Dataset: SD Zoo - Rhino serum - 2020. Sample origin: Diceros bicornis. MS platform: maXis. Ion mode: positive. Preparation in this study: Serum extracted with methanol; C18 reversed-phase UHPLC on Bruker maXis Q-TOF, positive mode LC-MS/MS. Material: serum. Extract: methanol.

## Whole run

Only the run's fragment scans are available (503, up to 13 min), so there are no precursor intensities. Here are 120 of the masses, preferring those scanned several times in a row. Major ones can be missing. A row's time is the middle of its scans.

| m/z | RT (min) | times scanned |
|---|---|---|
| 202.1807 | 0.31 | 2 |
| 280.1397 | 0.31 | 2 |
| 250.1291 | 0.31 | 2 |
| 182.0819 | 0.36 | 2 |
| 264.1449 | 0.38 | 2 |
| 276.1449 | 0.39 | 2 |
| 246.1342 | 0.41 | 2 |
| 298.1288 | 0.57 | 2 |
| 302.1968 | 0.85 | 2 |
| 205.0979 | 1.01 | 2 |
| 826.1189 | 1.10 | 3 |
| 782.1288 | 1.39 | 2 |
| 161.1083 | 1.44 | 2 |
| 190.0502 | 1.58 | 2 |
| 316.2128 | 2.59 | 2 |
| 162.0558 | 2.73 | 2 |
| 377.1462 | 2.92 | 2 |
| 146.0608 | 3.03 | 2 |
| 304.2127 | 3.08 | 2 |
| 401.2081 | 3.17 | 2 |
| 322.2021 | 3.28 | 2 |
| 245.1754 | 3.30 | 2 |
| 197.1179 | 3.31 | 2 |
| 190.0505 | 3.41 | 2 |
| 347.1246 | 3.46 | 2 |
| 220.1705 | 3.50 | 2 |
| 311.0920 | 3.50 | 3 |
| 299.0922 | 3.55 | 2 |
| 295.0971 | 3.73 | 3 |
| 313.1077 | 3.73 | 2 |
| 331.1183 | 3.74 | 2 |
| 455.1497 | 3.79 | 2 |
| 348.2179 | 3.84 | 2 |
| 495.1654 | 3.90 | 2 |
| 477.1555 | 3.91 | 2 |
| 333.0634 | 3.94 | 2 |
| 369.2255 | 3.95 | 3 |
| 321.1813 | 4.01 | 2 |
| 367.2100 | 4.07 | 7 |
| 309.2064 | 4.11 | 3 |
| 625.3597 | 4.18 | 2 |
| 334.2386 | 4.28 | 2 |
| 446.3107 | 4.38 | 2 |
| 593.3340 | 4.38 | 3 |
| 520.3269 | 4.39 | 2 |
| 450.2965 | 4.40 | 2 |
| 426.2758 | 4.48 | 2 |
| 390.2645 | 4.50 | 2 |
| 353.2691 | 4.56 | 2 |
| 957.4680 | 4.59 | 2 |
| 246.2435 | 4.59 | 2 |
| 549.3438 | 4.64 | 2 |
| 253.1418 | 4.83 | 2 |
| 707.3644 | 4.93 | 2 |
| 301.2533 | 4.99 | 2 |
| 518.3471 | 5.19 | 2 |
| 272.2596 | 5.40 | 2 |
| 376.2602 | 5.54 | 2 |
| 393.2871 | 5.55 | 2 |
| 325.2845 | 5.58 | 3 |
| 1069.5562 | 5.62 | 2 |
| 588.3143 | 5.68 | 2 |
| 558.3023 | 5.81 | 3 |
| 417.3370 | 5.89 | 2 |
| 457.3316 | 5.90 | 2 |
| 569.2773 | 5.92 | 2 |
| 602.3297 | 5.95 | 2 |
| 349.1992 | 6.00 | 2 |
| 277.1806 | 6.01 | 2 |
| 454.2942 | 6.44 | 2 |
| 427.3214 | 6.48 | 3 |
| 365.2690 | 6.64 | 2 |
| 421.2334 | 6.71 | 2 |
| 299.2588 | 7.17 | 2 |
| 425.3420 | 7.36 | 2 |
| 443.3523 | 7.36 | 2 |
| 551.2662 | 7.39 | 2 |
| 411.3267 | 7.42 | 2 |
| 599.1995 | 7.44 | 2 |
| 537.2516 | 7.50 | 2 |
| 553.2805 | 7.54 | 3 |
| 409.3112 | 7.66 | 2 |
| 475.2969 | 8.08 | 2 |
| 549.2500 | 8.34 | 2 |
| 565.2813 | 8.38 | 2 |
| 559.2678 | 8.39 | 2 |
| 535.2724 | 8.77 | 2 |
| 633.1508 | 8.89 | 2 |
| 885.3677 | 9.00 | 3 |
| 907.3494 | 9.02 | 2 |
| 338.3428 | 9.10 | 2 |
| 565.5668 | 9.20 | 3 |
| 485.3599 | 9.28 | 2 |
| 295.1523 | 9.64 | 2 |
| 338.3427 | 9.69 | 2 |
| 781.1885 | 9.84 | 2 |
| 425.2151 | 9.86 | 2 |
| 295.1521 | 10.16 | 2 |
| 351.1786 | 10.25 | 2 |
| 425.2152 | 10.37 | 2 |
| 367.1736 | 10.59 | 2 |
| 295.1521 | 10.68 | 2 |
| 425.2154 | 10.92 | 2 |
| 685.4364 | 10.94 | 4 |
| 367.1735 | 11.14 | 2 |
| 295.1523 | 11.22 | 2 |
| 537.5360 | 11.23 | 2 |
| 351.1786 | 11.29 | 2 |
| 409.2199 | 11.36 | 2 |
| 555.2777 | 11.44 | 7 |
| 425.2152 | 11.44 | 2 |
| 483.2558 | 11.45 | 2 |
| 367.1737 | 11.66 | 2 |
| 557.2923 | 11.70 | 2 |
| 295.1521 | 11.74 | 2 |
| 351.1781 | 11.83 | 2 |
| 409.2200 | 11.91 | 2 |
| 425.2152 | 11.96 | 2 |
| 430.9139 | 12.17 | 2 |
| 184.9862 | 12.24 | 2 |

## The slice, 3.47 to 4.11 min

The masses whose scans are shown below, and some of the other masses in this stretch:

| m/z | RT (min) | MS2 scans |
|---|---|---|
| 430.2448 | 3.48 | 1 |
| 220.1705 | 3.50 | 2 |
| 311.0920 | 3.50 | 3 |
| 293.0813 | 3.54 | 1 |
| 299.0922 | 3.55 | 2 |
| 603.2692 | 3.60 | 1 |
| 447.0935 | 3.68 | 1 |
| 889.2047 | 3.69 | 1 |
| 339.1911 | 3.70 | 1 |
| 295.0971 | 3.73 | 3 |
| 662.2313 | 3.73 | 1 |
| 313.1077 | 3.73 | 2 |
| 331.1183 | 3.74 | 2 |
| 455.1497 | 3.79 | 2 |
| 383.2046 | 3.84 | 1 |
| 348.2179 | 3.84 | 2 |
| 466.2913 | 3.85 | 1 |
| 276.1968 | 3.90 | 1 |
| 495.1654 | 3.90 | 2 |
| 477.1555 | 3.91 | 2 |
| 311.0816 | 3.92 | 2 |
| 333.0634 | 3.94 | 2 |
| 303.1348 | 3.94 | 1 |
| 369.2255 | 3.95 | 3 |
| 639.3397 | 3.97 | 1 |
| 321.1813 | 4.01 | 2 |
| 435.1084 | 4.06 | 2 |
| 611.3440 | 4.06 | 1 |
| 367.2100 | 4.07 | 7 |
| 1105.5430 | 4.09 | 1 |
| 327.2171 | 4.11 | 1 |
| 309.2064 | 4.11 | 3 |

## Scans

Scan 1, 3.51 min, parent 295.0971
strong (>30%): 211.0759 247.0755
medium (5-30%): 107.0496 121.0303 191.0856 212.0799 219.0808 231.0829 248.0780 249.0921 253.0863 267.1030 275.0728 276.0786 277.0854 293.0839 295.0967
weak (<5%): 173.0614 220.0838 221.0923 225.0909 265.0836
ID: The ion is C18H15O4+. Estimated probability 0.99.
Annotated peaks:
107.0496: C7H7O+
121.0303: C7H5O2+
173.0614: C11H9O2+
191.0856: C15H11+
211.0759: C14H11O2+
219.0808: C16H11O+
225.0909: C15H13O2+
231.0829: C17H11O+
247.0755: C17H11O2+
249.0921: C17H13O2+
253.0863: C16H13O3+
267.1030: C17H15O3+
277.0854: C18H13O3+
295.0967: C18H15O4+ (precursor)

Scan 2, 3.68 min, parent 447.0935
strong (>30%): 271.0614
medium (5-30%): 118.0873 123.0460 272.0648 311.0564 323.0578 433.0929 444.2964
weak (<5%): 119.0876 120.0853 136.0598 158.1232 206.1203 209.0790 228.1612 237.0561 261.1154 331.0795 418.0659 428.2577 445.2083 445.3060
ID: The ion is C21H19O11+. Estimated probability 0.98.
Annotated peaks:
123.0460: C7H7O2+
271.0614: C15H11O5+
311.0564: C17H11O6+
323.0578: C18H11O6+

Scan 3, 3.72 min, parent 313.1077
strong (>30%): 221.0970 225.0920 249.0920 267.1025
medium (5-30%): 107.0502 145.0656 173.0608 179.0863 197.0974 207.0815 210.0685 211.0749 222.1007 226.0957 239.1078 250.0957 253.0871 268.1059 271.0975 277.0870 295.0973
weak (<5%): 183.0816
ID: The ion is C18H17O5+. Estimated probability 1.00.
Annotated peaks:
107.0502: C7H7O+
145.0656: C10H9O+
173.0608: C11H9O2+
179.0863: C14H11+
183.0816: C13H11O+
197.0974: C14H13O+
207.0815: C15H11O+
211.0749: C14H11O2+
221.0970: C16H13O+
225.0920: C15H13O2+
239.1078: C16H15O2+
249.0920: C17H13O2+
253.0871: C16H13O3+
267.1025: C17H15O3+
271.0975: C16H15O4+
277.0870: C18H13O3+
295.0973: C18H15O4+

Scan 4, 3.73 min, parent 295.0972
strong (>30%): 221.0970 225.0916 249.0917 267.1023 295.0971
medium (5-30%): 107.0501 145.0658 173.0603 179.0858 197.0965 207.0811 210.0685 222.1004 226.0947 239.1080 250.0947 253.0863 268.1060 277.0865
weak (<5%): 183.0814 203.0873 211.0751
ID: The ion is C18H15O4+. Estimated probability 1.00.
Annotated peaks:
107.0501: C7H7O+
145.0658: C10H9O+
173.0603: C11H9O2+
179.0858: C14H11+
183.0814: C13H11O+
197.0965: C14H13O+
207.0811: C15H11O+
211.0751: C14H11O2+
221.0970: C16H13O+
225.0916: C15H13O2+
239.1080: C16H15O2+
249.0917: C17H13O2+
253.0863: C16H13O3+
267.1023: C17H15O3+
277.0865: C18H13O3+
295.0971: C18H15O4+ (precursor)

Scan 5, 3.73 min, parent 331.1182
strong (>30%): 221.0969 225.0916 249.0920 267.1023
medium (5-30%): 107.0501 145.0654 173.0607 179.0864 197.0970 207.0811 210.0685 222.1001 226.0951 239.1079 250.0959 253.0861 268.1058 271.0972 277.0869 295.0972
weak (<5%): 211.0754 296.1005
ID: C18H19O6+; most likely C18H18O6 as [M+H]+. No structure assigned. Estimated probability 1.00.
Annotated peaks:
107.0501: C7H7O+
145.0654: C10H9O+
173.0607: C11H9O2+
179.0864: C14H11+
197.0970: C14H13O+
207.0811: C15H11O+
211.0754: C14H11O2+
221.0969: C16H13O+
225.0916: C15H13O2+
239.1079: C16H15O2+
249.0920: C17H13O2+
253.0861: C16H13O3+
267.1023: C17H15O3+
271.0972: C16H15O4+
277.0869: C18H13O3+
295.0972: C18H15O4+

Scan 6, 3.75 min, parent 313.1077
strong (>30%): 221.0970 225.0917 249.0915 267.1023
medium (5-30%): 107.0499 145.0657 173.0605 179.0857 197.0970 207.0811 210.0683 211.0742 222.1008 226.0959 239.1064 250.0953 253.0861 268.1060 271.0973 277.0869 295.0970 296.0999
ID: Comes out with scan 5, and the two masses fit one molecule, C18H18O6, as [M+H]+ there and [M+H-H2O]+ here. That would make the ion C18H17O5+.
Annotated peaks:
107.0499: C7H7O+
145.0657: C10H9O+
173.0605: C11H9O2+
179.0857: C14H11+
197.0970: C14H13O+
207.0811: C15H11O+
221.0970: C16H13O+
225.0917: C15H13O2+
239.1064: C16H15O2+
249.0915: C17H13O2+
253.0861: C16H13O3+
267.1023: C17H15O3+
271.0973: C16H15O4+
277.0869: C18H13O3+
295.0970: C18H15O4+

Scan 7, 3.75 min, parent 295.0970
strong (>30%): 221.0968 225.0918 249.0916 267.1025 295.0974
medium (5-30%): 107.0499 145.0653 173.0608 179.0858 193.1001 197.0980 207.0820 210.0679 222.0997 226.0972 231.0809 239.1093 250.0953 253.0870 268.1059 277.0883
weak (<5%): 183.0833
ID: Elutes with scan 5, and the two masses fit one molecule, C18H18O6, as [M+H]+ there and [M+H-2H2O]+ here. So this ion is probably C18H15O4+.
Annotated peaks:
107.0499: C7H7O+
145.0653: C10H9O+
173.0608: C11H9O2+
179.0858: C14H11+
197.0980: C14H13O+
207.0820: C15H11O+
221.0968: C16H13O+
225.0918: C15H13O2+
231.0809: C17H11O+
239.1093: C16H15O2+
249.0916: C17H13O2+
253.0870: C16H13O3+
267.1025: C17H15O3+
277.0883: C18H13O3+
295.0974: C18H15O4+ (precursor)

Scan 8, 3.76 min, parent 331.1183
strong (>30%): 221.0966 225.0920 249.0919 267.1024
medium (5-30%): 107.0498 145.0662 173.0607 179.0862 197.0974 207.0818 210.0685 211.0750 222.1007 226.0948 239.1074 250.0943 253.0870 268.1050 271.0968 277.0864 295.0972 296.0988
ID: C18H19O6+; most likely C18H18O6 as [M+H]+. No structure assigned. Estimated probability 1.00.
Annotated peaks:
107.0498: C7H7O+
145.0662: C10H9O+
173.0607: C11H9O2+
179.0862: C14H11+
197.0974: C14H13O+
207.0818: C15H11O+
211.0750: C14H11O2+
221.0966: C16H13O+
225.0920: C15H13O2+
239.1074: C16H15O2+
249.0919: C17H13O2+
253.0870: C16H13O3+
267.1024: C17H15O3+
271.0968: C16H15O4+
277.0864: C18H13O3+
295.0972: C18H15O4+

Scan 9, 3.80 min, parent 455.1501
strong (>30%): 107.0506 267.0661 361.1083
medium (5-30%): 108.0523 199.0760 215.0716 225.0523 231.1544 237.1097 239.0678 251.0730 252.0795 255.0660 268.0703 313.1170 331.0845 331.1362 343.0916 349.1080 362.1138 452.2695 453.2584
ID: C28H23O6+; most likely C28H22O6 as [M+H]+. No structure assigned. Estimated probability 0.95.
Ranked candidates for C28H22O6 [M+H]+:
Ampelopsin F, Oc1ccc(C2c3c(O)cc(O)cc3C3c4c(O)cc(O)cc4C2C3c2ccc(O)cc2)cc1 (12%)
Oc1ccc(CC2=C(c3cc(O)cc(O)c3)C(c3ccc(O)cc3)c3c(O)cc(O)cc32)cc1 (7%)
Pallidol, Oc1ccc(C2c3c(O)cc(O)cc3C3C(c4ccc(O)cc4)c4c(O)cc(O)cc4C23)cc1 (4%)
Ampelopsin D, Oc1ccc(C=C2c3cc(O)cc(O)c3C(c3cc(O)cc(O)c3)C2c2ccc(O)cc2)cc1 (3%)
something else (74%)
Annotated peaks:
107.0506: C7H7O+
199.0760: C13H11O2+
215.0716: C13H11O3+
251.0730: C16H11O3+
255.0660: C15H11O4+
267.0661: C16H11O4+
331.1362: C22H19O3+
349.1080: C21H17O5+
361.1083: C22H17O5+

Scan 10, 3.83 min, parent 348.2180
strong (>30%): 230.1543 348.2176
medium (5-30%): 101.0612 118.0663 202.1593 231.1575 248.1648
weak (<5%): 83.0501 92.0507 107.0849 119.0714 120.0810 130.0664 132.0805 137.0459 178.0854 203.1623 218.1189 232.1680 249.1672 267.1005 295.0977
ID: The ion is C20H30NO4+. Estimated probability 0.99.
Annotated peaks:
101.0612: C5H9O2+
118.0663: C8H8N+
202.1593: C14H20N+
230.1543: C15H20NO+
248.1648: C15H22NO2+
348.2176: C20H30NO4+ (precursor)

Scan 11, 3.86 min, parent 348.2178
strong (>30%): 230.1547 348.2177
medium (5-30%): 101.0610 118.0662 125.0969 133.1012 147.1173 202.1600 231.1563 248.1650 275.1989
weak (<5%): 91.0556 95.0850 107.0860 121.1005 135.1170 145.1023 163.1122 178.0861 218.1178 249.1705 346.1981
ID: The ion is C20H30NO4+. Estimated probability 0.99.
Annotated peaks:
91.0556: C7H7+
95.0850: C7H11+
101.0610: C5H9O2+
118.0662: C8H8N+
125.0969: C8H13O+
133.1012: C10H13+
135.1170: C10H15+
145.1023: C11H13+
147.1173: C11H15+
163.1122: C11H15O+
178.0861: C10H12NO2+
202.1600: C14H20N+
218.1178: C13H16NO2+
230.1547: C15H20NO+
248.1650: C15H22NO2+
348.2177: C20H30NO4+ (precursor)

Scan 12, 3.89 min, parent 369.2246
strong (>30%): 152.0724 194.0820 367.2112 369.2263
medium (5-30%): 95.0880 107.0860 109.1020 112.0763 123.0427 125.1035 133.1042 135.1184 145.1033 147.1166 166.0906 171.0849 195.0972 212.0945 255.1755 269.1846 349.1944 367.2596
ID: Fragments with one fitting formula: 152.0724 C8H10NO2+, 145.1033 C11H13+, 135.1184 C10H15+, 109.1020 C8H13+, 107.0860 C8H11+.

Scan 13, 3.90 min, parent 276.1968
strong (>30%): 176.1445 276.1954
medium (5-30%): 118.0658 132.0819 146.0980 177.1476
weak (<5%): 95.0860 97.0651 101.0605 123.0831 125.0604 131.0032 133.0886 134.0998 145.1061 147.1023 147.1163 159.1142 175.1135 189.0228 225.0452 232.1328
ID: The ion is C17H26NO2+. Estimated probability 0.99.
Annotated peaks:
118.0658: C8H8N+
132.0819: C9H10N+
146.0980: C10H12N+
176.1445: C12H18N+
276.1954: C17H26NO2+ (precursor)

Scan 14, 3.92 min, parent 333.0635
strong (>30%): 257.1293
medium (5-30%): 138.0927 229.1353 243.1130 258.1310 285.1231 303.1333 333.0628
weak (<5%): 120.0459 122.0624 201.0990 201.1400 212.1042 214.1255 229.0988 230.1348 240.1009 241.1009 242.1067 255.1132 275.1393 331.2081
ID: The ion is C12H14N4NaO4S+. Another ion of the same compound would help confirm this. Much of the strong signal is not assigned to this ion.

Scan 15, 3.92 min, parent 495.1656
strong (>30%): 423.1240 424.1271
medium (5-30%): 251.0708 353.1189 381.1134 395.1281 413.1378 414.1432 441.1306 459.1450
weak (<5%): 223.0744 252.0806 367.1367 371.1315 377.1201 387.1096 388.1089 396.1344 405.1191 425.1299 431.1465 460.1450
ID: Best ion formula, uncertain: C27H27O9+. Estimated probability 0.52.
Annotated peaks:
251.0708: C16H11O3+
353.1189: C24H17O3+
367.1367: C25H19O3+
371.1315: C24H19O4+
381.1134: C25H17O4+
395.1281: C26H19O4+
413.1378: C26H21O5+
423.1240: C27H19O5+
459.1450: C27H23O7+

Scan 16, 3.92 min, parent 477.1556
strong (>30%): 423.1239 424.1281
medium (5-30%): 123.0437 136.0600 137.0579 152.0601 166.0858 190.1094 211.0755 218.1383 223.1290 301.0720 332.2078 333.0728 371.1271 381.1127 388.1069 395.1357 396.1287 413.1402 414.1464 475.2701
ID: C27H25O8+; most likely C27H24O8 as [M+H]+. No structure assigned. A better scan would help confirm this. Estimated probability 0.84.
Annotated peaks:
123.0437: C7H7O2+
211.0755: C14H11O2+
301.0720: C16H13O6+
371.1271: C24H19O4+
381.1127: C25H17O4+
413.1402: C26H21O5+
423.1239: C27H19O5+

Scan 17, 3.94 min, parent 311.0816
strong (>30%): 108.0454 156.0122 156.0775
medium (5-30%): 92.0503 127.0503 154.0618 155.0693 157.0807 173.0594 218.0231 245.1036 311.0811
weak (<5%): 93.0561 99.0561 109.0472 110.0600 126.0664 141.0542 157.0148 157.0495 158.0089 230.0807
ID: Likely Sulfadimethoxine, COc1cc(NS(=O)(=O)c2ccc(N)cc2)nc(OC)n1 (C12H14N4O4S, [M+H]+). Estimated probability 0.79.
Ranked candidates for C12H14N4O4S [M+H]+:
Sulfadimethoxine, COc1cc(NS(=O)(=O)c2ccc(N)cc2)nc(OC)n1 (79%)
sulphamoprine, COc1cc(OC)nc(NS(=O)(=O)c2ccc(N)cc2)n1 (9%)
Sulfadoxine, COc1ncnc(NS(=O)(=O)c2ccc(N)cc2)c1OC (5%)
something else (7%)
Annotated peaks:
92.0503: C6H6N+ (*c1ccc(N)cc1)
108.0454: C6H6NO+
127.0503: C5H7N2O2+
154.0618: C6H8N3O2+ (*Nc1cc(OC)nc(OC)n1)
156.0122: C6H6NO2S+ (*S(=O)(=O)c1ccc(N)cc1)
156.0775: C6H10N3O2+ (*Nc1cc(OC)nc(OC)n1)
218.0231: C6H8N3O4S+ (*S(=O)(=O)Nc1cc(OC)nc(OC)n1)
245.1036: C12H13N4O2+
311.0811: C12H15N4O4S+ (precursor)

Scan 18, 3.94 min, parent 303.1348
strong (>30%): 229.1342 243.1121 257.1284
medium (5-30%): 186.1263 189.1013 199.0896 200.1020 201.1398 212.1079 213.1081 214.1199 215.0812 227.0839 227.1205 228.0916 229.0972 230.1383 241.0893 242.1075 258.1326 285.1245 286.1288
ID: C16H19N2O4+; most likely C16H18N2O4 as [M+H]+. No structure assigned. Estimated probability 0.96.
Ranked candidates for C16H18N2O4 [M+H]+:
C=CC1=C(C)C(=O)NC1=CC1=C(C)C(CCC(=O)O)C(=O)N1 (14%)
C=CC1=C(C)C(=CC2=C(C)C(CCC(=O)O)C(=O)N2)NC1=O (13%)
something else (73%)
Annotated peaks:
201.1398: C13H17N2+
212.1079: C14H14NO+
215.0812: C12H11N2O2+
227.0839: C13H11N2O2+
227.1205: C14H15N2O+
229.0972: C13H13N2O2+
229.1342: C14H17N2O+
241.0893: C15H13O3+
257.1284: C15H17N2O2+
285.1245: C16H17N2O3+

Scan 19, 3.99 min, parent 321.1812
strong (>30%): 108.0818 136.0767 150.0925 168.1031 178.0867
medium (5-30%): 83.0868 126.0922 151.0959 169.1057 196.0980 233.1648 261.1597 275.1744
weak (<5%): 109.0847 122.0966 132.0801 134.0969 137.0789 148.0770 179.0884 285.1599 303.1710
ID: C17H25N2O4+; most likely C17H24N2O4 as [M+H]+. No structure assigned. Estimated probability 0.91.
Annotated peaks:
83.0868: C6H11+
108.0818: C7H10N+
122.0966: C8H12N+
126.0922: C7H12NO+
136.0767: C8H10NO+
150.0925: C9H12NO+
168.1031: C9H14NO2+
178.0867: C10H12NO2+
196.0980: C10H14NO3+
233.1648: C14H21N2O+
261.1597: C15H21N2O2+

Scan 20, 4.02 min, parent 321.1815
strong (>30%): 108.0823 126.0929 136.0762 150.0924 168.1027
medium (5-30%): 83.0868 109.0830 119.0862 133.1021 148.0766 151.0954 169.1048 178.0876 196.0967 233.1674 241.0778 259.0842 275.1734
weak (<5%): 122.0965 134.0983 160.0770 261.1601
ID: C17H25N2O4+; most likely C17H24N2O4 as [M+H]+. No structure assigned. Estimated probability 0.88.
Annotated peaks:
83.0868: C6H11+
108.0823: C7H10N+
119.0862: C9H11+
122.0965: C8H12N+
126.0929: C7H12NO+
133.1021: C10H13+
134.0983: C9H12N+
136.0762: C8H10NO+
148.0766: C9H10NO+
150.0924: C9H12NO+
160.0770: C10H10NO+
168.1027: C9H14NO2+
178.0876: C10H12NO2+
196.0967: C10H14NO3+
233.1674: C14H21N2O+
261.1601: C15H21N2O2+

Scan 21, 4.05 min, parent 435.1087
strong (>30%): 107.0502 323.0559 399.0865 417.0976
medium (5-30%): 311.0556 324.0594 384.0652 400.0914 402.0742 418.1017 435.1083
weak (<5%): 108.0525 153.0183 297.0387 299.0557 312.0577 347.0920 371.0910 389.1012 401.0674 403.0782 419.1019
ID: C24H19O8+; most likely C24H18O8 as [M+H]+. No structure assigned. Estimated probability 0.94.
Annotated peaks:
107.0502: C7H7O+
311.0556: C17H11O6+
323.0559: C18H11O6+
371.0910: C23H15O5+
399.0865: C24H15O6+
401.0674: C23H13O7+
417.0976: C24H17O7+
435.1083: C24H19O8+ (precursor)

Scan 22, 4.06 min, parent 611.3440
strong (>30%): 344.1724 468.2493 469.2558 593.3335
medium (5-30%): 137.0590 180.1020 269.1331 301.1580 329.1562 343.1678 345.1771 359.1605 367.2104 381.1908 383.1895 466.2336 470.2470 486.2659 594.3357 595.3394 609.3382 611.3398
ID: C33H47N4O7+; most likely C33H46N4O7 as [M+H]+. No structure assigned. Estimated probability 0.94.
Ranked candidates for C33H46N4O7 [M+H]+:
CCC1C(C=C2NC(Cc3[nH]c(CC4NC(=O)C(C(C)O)=C4C)c(C)c3CCC(=O)O)=C(CCC(=O)O)C2C)NC(=O)C1C (6%)
CC=C1C(O)NC(Cc2[nH]c(C=c3[nH]c(=C(O)C4NC(=O)C(C)C4CC)c(C)c3CCC(=O)O)c(CCC(=O)O)c2C)C1C (6%)
something else (88%)
Annotated peaks:
180.1020: C10H14NO2+
269.1331: C21H17+
301.1580: C17H21N2O3+
329.1562: C23H21O2+
343.1678: C19H23N2O4+
344.1724: C16H26NO7+
381.1908: C20H29O7+
383.1895: C23H27O5+
466.2336: C26H32N3O5+
468.2493: C26H34N3O5+
593.3335: C33H45N4O6+

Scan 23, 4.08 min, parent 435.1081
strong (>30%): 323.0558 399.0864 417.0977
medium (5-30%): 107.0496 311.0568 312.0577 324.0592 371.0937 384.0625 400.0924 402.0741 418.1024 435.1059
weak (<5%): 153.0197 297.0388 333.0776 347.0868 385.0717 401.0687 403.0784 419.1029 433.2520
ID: C24H19O8+; most likely C24H18O8 as [M+H]+. No structure assigned. Estimated probability 0.94.
Annotated peaks:
107.0496: C7H7O+
297.0388: C16H9O6+
311.0568: C17H11O6+
323.0558: C18H11O6+
371.0937: C23H15O5+
399.0864: C24H15O6+
401.0687: C23H13O7+
417.0977: C24H17O7+
435.1059: C24H19O8+ (precursor)

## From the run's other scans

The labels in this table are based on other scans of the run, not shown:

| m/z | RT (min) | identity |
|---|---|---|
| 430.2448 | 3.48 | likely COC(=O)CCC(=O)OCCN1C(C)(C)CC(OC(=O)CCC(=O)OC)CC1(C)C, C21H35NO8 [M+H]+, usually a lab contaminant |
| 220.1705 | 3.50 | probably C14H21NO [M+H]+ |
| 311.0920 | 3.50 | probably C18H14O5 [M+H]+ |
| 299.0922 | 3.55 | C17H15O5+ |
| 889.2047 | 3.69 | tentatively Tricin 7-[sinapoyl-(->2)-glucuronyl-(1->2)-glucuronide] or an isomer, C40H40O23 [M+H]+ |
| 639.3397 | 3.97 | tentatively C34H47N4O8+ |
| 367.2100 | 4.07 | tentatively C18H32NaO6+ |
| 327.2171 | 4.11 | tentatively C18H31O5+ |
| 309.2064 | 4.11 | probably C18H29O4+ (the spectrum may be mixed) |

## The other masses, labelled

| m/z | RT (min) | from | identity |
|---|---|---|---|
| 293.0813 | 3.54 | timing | probably [M+H-H2O]+ of the molecule that gives 311.0920 (C18H14O5) |
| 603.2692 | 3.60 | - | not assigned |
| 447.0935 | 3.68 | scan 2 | C21H19O11+ |
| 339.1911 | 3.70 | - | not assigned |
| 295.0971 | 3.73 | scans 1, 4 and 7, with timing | probably [M+H-2H2O]+ of the molecule that gives 331.1183 (C18H18O6) |
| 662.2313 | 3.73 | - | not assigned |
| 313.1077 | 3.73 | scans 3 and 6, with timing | probably [M+H-H2O]+ of the molecule that gives 331.1183 (C18H18O6) |
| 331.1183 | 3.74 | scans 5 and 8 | probably C18H18O6 [M+H]+ |
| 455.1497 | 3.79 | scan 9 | probably C28H22O6 [M+H]+ |
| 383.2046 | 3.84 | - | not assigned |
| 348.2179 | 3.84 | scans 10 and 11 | C20H30NO4+ |
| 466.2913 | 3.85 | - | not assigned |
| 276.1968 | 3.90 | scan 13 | C17H26NO2+ |
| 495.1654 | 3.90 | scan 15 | tentatively C27H27O9+ |
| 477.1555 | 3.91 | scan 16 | probably C27H24O8 [M+H]+ |
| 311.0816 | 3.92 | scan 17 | likely Sulfadimethoxine, C12H14N4O4S [M+H]+, often an added standard |
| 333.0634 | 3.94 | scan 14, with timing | probably [M+Na]+ of the molecule that gives 311.0816 (likely Sulfadimethoxine), often an added standard |
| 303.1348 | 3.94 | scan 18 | probably C16H18N2O4 [M+H]+ |
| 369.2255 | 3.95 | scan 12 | not assigned |
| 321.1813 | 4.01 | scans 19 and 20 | probably C17H24N2O4 [M+H]+ |
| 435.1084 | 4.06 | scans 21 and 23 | probably C24H18O8 [M+H]+ |
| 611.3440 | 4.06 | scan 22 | probably C33H46N4O7 [M+H]+ |
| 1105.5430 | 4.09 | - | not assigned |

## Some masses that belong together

- At 3.50 min, 2 masses probably come from one molecule, C18H14O5: 311.0920 [M+H]+ and 293.0813 [M+H-H2O]+.
- At 3.74 min, 3 masses probably come from one molecule, C18H18O6: 331.1183 [M+H]+, 313.1077 [M+H-H2O]+ and 295.0971 [M+H-2H2O]+.
- At 3.92 min, 2 masses probably come from one molecule, likely Sulfadimethoxine (C12H14N4O4S), often an added standard: 311.0816 [M+H]+ and 333.0634 [M+Na]+.